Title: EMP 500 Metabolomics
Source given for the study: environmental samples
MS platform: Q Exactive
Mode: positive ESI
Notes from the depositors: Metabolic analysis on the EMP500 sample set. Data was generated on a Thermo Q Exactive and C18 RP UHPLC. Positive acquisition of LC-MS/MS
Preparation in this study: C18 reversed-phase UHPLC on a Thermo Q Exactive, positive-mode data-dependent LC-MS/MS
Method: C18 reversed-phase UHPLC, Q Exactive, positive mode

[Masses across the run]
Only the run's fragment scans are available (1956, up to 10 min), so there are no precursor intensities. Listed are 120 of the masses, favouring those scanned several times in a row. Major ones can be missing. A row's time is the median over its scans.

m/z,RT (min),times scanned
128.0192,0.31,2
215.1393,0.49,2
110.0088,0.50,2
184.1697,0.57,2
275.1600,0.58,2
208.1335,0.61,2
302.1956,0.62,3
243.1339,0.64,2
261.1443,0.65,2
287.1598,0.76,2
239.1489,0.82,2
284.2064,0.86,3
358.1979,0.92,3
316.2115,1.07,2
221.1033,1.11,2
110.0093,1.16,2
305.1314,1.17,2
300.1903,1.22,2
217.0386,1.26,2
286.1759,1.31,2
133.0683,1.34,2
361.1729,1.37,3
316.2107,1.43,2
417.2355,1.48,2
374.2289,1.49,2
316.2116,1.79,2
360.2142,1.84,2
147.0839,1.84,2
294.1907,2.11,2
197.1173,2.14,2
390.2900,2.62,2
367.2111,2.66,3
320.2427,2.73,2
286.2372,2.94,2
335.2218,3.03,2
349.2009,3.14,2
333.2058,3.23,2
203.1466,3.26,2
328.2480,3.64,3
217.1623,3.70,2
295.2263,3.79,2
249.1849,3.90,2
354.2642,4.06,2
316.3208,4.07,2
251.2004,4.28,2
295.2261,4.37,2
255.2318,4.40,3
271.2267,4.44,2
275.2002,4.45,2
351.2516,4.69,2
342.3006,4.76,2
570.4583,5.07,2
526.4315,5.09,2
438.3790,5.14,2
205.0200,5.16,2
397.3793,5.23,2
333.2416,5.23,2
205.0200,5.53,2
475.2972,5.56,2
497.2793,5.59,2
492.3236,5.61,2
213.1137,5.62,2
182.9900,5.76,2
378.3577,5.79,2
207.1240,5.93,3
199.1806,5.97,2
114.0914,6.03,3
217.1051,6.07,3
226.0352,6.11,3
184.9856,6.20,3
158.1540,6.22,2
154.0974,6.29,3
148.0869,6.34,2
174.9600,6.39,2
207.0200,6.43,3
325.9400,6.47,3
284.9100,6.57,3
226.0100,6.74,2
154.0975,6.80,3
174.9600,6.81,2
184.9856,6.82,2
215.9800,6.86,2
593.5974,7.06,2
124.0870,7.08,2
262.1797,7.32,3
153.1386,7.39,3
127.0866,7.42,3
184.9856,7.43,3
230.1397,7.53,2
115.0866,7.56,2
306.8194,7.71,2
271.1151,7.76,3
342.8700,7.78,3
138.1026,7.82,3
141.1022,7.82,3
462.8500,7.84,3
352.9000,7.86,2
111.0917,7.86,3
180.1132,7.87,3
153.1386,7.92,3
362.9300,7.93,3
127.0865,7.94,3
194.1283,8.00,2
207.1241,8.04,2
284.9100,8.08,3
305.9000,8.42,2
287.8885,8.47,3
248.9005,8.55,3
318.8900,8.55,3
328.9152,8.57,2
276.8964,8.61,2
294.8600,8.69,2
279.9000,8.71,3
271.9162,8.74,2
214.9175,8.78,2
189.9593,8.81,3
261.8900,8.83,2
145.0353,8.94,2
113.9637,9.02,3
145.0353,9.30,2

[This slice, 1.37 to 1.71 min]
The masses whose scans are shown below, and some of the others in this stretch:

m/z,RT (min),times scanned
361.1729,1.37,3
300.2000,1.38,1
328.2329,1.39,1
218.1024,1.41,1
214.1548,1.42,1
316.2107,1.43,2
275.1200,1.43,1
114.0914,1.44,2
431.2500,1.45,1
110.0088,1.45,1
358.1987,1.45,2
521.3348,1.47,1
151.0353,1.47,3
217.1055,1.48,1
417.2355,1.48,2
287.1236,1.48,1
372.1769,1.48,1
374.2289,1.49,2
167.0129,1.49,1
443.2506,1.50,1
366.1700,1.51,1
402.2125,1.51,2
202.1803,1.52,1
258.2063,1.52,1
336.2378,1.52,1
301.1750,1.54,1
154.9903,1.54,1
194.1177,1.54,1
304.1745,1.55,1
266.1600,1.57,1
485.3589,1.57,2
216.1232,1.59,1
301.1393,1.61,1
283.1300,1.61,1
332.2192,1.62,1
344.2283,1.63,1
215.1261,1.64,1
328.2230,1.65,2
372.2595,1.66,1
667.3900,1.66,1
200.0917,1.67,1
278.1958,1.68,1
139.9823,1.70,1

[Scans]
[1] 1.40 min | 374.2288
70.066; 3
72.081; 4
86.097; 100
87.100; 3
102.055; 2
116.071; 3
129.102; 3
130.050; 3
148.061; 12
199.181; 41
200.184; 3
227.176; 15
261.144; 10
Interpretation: Tentatively Ile-Ile-Glu, CCC(C)C(N)C(=O)NC(C(=O)NC(CCC(=O)O)C(=O)O)C(C)CC or a related isomer (C17H31N3O6, [M+H]+).
Peaks: 261.144: C11H21N2O5+ (loss of C6H11NO); 227.176: C12H23N2O2+ (loss of C5H9NO4); 199.181: C11H23N2O+ (loss of C6H9NO5); 148.061: C5H10NO4+; 86.097: C5H12N+
Chance of each structure for C17H31N3O6 [M+H]+: Ile-Ile-Glu, CCC(C)C(N)C(=O)NC(C(=O)NC(CCC(=O)O)C(=O)O)C(C)CC, p=0.17; Leu-Leu-Glu, CC(C)CC(N)C(=O)NC(CC(C)C)C(=O)NC(CCC(=O)O)C(=O)O, p=0.10; Ile-Leu-Glu, CCC(C)C(N)C(=O)NC(CC(C)C)C(=O)NC(CCC(=O)O)C(=O)O, p=0.07; Leu-Ile-Glu, CCC(C)C(NC(=O)C(N)CC(C)C)C(=O)NC(CCC(=O)O)C(=O)O, p=0.05; none of these, p=0.61

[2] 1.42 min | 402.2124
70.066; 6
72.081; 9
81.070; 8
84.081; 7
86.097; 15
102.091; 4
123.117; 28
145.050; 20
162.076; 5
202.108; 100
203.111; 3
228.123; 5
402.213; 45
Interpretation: C19H32NO8+; most likely C19H31NO8 as [M+H]+. No structure assigned.
Peaks: 402.213: precursor; 228.123: C11H18NO4+ (loss of C8H14O4); 202.108: C9H16NO4+; 162.076: C6H12NO4+; 145.050: C6H9O4+; 123.117: C9H15+; 102.091: C5H12NO+; 86.097: C5H12N+; 84.081: C5H10N+; 81.070: C6H9+; 72.081: C4H10N+; 70.066: C4H8N+
Chance of each structure for C19H31NO8 [M+H]+: CC1(C)CC(OC(=O)CCC(=O)O)CC(C)(C)N1CCOC(=O)CCC(=O)O (in silico), p=0.22; none of these, p=0.78

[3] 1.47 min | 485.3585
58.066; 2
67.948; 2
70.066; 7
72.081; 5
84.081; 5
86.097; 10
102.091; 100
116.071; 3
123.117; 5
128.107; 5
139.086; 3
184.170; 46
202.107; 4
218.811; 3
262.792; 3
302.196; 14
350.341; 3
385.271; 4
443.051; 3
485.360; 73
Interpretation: C26H49N2O6+; most likely C26H48N2O6 as [M+H]+. No structure assigned.
Peaks: 485.360: precursor; 385.271: C20H37N2O5+ (loss of C6H12O); 302.196: C15H28NO5+ (loss of C11H21NO); 184.170: C11H22NO+; 128.107: C7H14NO+; 123.117: C9H15+; 102.091: C5H12NO+; 86.097: C5H12N+; 84.081: C5H10N+; 72.081: C4H10N+; 70.066: C4H8N+
Chance of each structure for C26H48N2O6 [M+H]+: CC1(C)CC(OC(=O)CCC(=O)OC2CC(C)(C)N(CCO)C(C)(C)C2)CC(C)(C)N1CCO, p=0.49; CCON1C(C)(C)CC(OC(=O)CCC(=O)OC2CC(C)(C)N(OCC)C(C)(C)C2)CC1(C)C, p=0.05; none of these, p=0.46

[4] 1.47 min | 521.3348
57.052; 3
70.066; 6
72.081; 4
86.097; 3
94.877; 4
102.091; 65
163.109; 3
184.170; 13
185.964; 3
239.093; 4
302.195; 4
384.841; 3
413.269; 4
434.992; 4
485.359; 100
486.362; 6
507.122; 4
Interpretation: Mass differences fit HCl to 485.359. Fragments with one fitting formula: 70.066 C4H8N+.

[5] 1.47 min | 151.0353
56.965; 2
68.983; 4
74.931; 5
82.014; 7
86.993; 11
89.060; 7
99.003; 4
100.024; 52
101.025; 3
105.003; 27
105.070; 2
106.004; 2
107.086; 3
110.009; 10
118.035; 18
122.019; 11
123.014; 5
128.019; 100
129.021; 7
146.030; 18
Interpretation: Likely magnesium adduct ion: MgC5H7N2O2+.

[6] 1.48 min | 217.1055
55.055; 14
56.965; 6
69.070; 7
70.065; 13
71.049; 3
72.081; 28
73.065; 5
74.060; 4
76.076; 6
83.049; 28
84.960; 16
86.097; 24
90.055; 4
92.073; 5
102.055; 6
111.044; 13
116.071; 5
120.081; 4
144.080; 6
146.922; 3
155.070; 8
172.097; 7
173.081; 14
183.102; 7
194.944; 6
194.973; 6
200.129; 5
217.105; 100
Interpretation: Fragments with one fitting formula: 120.081 C8H10N+, 86.097 C5H12N+, 76.076 C3H10NO+, 74.060 C3H8NO+, 72.081 C4H10N+, 70.065 C4H8N+, 69.070 C5H9+, 55.055 C4H7+.

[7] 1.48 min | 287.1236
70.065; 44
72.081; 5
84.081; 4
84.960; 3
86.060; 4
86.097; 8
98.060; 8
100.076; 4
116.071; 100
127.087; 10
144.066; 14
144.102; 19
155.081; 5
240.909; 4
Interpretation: Ion formula probably C12H19N2O6+.
Peaks: 155.081: C7H11N2O2+ (loss of C5H8O4); 144.102: C7H14NO2+ (loss of C5H5NO4); 144.066: C6H10NO3+ (loss of C6H9NO3); 127.087: C6H11N2O+ (loss of C6H8O5); 116.071: C5H10NO2+ (loss of C7H9NO4); 98.060: C5H8NO+ (loss of C7H11NO5); 86.097: C5H12N+; 86.060: C4H8NO+; 72.081: C4H10N+; 70.065: C4H8N+

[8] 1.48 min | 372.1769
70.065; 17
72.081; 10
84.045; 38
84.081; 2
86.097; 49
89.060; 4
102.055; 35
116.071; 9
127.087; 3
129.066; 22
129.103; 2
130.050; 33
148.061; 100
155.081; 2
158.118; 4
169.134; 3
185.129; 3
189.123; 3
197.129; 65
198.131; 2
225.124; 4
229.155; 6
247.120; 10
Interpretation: C16H26N3O7+; most likely C16H25N3O7 as [M+H]+. No structure assigned.
Peaks: 229.155: C11H21N2O3+ (loss of C5H5NO4); 197.129: C10H17N2O2+ (loss of C6H9NO5); 148.061: C5H10NO4+; 130.050: C5H8NO3+; 129.066: C5H9N2O2+; 116.071: C5H10NO2+; 102.055: C4H8NO2+; 86.097: C5H12N+; 84.045: C4H6NO+; 72.081: C4H10N+; 70.065: C4H8N+
Chance of each structure: CC(C)CC(NC(=O)C1CCC(=O)N1)C(=O)NC(CCC(=O)O)C(=O)O as [M+H]+ (in silico), p=0.15; Glu-Leu-Glu, CC(C)CC(NC(=O)C(N)CCC(=O)O)C(=O)NC(CCC(=O)O)C(=O)O as [M+H-H2O]+, p=0.10; none of these, p=0.75

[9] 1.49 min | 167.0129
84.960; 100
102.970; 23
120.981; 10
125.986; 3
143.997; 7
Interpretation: Likely inorganic or metal-containing ion.

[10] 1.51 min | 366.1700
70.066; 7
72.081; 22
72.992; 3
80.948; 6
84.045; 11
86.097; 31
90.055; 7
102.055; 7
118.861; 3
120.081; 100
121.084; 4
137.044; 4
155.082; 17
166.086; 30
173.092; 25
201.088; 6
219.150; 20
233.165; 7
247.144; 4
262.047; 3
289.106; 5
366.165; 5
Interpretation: Fragments with one fitting formula: 120.081 C8H10N+, 102.055 C4H8NO2+, 90.055 C3H8NO2+, 86.097 C5H12N+, 84.045 C4H6NO+, 72.081 C4H10N+, 70.066 C4H8N+.

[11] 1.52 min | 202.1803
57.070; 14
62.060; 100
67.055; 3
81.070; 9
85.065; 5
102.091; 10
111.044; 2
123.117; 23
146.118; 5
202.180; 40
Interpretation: Likely 4-Hydroxy-1-(2-hydroxyethyl)-2,2,6,6-tetramethylpiperidine, CC1(C)CC(O)CC(C)(C)N1CCO (C11H23NO2, [M+H]+).
Peaks: 202.180: precursor; 146.118: C7H16NO2+ (loss of C4H8); 123.117: C9H15+; 102.091: C5H12NO+ (loss of C6H12O); 85.065: C5H9O+ (loss of C6H15NO); 81.070: C6H9+; 62.060: C2H8NO+ (loss of C9H16O); 57.070: C4H9+ (loss of C7H15NO2)
Chance of each structure for C11H23NO2 [M+H]+: 4-Hydroxy-1-(2-hydroxyethyl)-2,2,6,6-tetramethylpiperidine, CC1(C)CC(O)CC(C)(C)N1CCO, p=0.85; none of these, p=0.15

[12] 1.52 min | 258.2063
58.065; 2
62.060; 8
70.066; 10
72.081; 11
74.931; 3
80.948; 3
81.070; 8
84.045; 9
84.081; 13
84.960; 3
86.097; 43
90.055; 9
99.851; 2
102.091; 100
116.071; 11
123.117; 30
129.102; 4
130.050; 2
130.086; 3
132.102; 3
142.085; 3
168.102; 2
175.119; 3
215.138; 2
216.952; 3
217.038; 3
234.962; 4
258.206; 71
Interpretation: C14H28NO3+; most likely C14H27NO3 as [M+H]+. No structure assigned.
Peaks: 258.206: precursor; 123.117: C9H15+ (loss of C5H13NO3); 116.071: C5H10NO2+ (loss of C9H18O); 102.091: C5H12NO+ (loss of C9H16O2); 90.055: C3H8NO2+ (loss of C11H20O); 86.097: C5H12N+ (loss of C9H16O3); 84.081: C5H10N+ (loss of C9H18O3); 84.045: C4H6NO+ (loss of C10H22O2); 81.070: C6H9+ (loss of C8H19NO3); 72.081: C4H10N+ (loss of C10H18O3); 70.066: C4H8N+ (loss of C10H20O3); 62.060: C2H8NO+ (loss of C12H20O2)

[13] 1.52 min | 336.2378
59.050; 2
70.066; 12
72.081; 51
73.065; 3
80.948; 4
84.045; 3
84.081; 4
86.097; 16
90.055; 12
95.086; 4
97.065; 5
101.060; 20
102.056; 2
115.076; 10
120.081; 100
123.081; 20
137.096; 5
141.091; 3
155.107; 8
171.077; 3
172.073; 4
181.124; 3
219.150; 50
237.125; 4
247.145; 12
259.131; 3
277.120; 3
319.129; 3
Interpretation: Ion formula probably C16H34NO6+. This scan alone may not settle the call.
Peaks: 155.107: C9H15O2+; 137.096: C9H13O+; 123.081: C8H11O+; 115.076: C6H11O2+; 101.060: C5H9O2+; 97.065: C6H9O+; 95.086: C7H11+

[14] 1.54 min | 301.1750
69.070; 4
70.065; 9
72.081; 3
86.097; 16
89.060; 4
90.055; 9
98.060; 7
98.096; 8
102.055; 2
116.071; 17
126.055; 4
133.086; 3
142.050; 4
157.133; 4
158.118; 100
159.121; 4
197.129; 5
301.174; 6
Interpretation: C14H25N2O5+; most likely C14H24N2O5 as [M+H]+. No structure assigned. Likely class: Carboxylic acids and derivatives.
Peaks: 301.174: precursor; 197.129: C10H17N2O2+ (loss of C4H8O3); 158.118: C8H16NO2+ (loss of C6H9NO3); 157.133: C8H17N2O+ (loss of C6H8O4); 126.055: C6H8NO2+ (loss of C8H17NO3); 116.071: C5H10NO2+ (loss of C9H15NO3); 98.096: C6H12N+; 98.060: C5H8NO+; 90.055: C3H8NO2+; 89.060: C4H9O2+; 86.097: C5H12N+; 70.065: C4H8N+

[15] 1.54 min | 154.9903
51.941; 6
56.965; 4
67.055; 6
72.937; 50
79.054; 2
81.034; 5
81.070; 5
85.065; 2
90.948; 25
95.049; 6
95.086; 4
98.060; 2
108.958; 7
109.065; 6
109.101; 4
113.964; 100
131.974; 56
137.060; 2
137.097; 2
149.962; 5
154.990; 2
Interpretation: Likely inorganic or metal-containing ion.

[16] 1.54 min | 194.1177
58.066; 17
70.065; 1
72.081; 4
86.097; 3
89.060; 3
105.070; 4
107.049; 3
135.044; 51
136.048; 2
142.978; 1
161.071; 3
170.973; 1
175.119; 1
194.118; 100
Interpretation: C11H16NO2+; most likely C11H16NO2 as [M]+. No structure assigned.
Peaks: 194.118: precursor; 135.044: C8H7O2+ (loss of C3H9N); 107.049: C7H7O+ (loss of C4H9NO); 105.070: C8H9+ (loss of C3H7NO2); 86.097: C5H12N+ (loss of C6H4O2); 72.081: C4H10N+ (loss of C7H6O2); 58.066: C3H8N+ (loss of C8H8O2)
Chance of each structure for C11H16NO2 [M]+: (4-carboxyphenyl)methyl-trimethylazanium, C[N+](C)(C)Cc1ccc(C(=O)O)cc1, p=0.57; (3-carboxyphenyl)methyl-trimethylazanium, C[N+](C)(C)Cc1cccc(C(=O)O)c1, p=0.06; none of these, p=0.37

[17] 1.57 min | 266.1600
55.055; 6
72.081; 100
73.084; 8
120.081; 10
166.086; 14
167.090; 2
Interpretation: Ion formula probably C11H24NO6+. This scan alone may not settle the call.
Peaks: 166.086: C9H12NO2+; 55.055: C4H7+

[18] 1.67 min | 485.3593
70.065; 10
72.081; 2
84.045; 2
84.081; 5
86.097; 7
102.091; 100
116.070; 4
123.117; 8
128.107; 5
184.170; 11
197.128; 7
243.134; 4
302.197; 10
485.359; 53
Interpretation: Likely CC1(C)CC(OC(=O)CCC(=O)OC2CC(C)(C)N(CCO)C(C)(C)C2)CC(C)(C)N1CCO (C26H48N2O6, [M+H]+).
Peaks: 485.359: precursor; 302.197: C15H28NO5+ from *OC(=O)CCC(=O)OC1CC(C)(C)N(CCO)C(C)(C)C1; 243.134: C11H19N2O4+; 197.128: C10H17N2O2+; 184.170: C11H22NO+ from *C1CC(C)(C)N(CCO)C(C)(C)C1; 128.107: C7H14NO+; 123.117: C9H15+; 116.070: C5H10NO2+; 102.091: C5H12NO+; 86.097: C5H12N+; 84.081: C5H10N+ tetrahydropyridinium (piperidine type); 70.065: C4H8N+
Chance of each structure for C26H48N2O6 [M+H]+: CC1(C)CC(OC(=O)CCC(=O)OC2CC(C)(C)N(CCO)C(C)(C)C2)CC(C)(C)N1CCO, p=0.71; CCON1C(C)(C)CC(OC(=O)CCC(=O)OC2CC(C)(C)N(OCC)C(C)(C)C2)CC1(C)C, p=0.04; none of these, p=0.25

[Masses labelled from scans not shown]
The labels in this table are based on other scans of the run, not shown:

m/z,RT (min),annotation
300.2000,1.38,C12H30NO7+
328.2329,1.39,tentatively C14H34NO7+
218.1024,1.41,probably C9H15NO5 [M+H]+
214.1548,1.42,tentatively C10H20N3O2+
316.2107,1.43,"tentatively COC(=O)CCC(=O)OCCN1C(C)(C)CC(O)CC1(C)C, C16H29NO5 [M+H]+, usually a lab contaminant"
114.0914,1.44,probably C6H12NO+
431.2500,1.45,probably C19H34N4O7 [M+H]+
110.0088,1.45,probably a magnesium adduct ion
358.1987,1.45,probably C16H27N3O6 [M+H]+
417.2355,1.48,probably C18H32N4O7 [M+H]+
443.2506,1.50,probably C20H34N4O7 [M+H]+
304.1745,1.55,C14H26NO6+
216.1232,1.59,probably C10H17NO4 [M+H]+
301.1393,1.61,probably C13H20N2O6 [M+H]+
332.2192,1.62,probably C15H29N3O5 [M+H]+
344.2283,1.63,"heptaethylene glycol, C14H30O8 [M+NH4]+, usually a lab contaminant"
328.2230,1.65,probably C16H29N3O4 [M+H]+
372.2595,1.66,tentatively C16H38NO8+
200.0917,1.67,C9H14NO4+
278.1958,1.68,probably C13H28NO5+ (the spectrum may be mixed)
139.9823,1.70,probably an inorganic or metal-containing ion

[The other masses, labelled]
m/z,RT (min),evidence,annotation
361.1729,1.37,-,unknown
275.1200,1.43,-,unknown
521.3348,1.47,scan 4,unknown
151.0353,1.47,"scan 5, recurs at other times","probably a magnesium adduct ion (perhaps background, or a peak's tail)"
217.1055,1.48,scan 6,unknown
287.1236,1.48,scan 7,tentatively C12H19N2O6+
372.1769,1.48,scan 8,probably C16H25N3O7 [M+H]+
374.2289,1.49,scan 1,"tentatively Ile-Ile-Glu or an isomer, C17H31N3O6 [M+H]+"
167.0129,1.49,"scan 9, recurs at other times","probably an inorganic or metal-containing ion (perhaps background, or a peak's tail)"
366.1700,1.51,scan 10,unknown
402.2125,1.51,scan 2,probably C19H31NO8 [M+H]+
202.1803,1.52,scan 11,"likely 4-Hydroxy-1-(2-hydroxyethyl)-2,2,6,6-tetramethylpiperidine, C11H23NO2 [M+H]+, usually a lab contaminant"
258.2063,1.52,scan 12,probably C14H27NO3 [M+H]+
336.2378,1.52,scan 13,tentatively C16H34NO6+
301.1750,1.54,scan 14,probably C14H24N2O5 [M+H]+
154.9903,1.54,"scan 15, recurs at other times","probably an inorganic or metal-containing ion (perhaps background, or a peak's tail)"
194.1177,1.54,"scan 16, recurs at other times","probably C11H16NO2 [M]+ (perhaps background, or a peak's tail)"
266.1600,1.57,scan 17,tentatively C11H24NO6+
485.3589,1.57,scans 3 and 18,"likely CC1(C)CC(OC(=O)CCC(=O)OC2CC(C)(C)N(CCO)C(C)(C)C2)CC(C)(C)N1CCO, C26H48N2O6 [M+H]+, usually a lab contaminant"
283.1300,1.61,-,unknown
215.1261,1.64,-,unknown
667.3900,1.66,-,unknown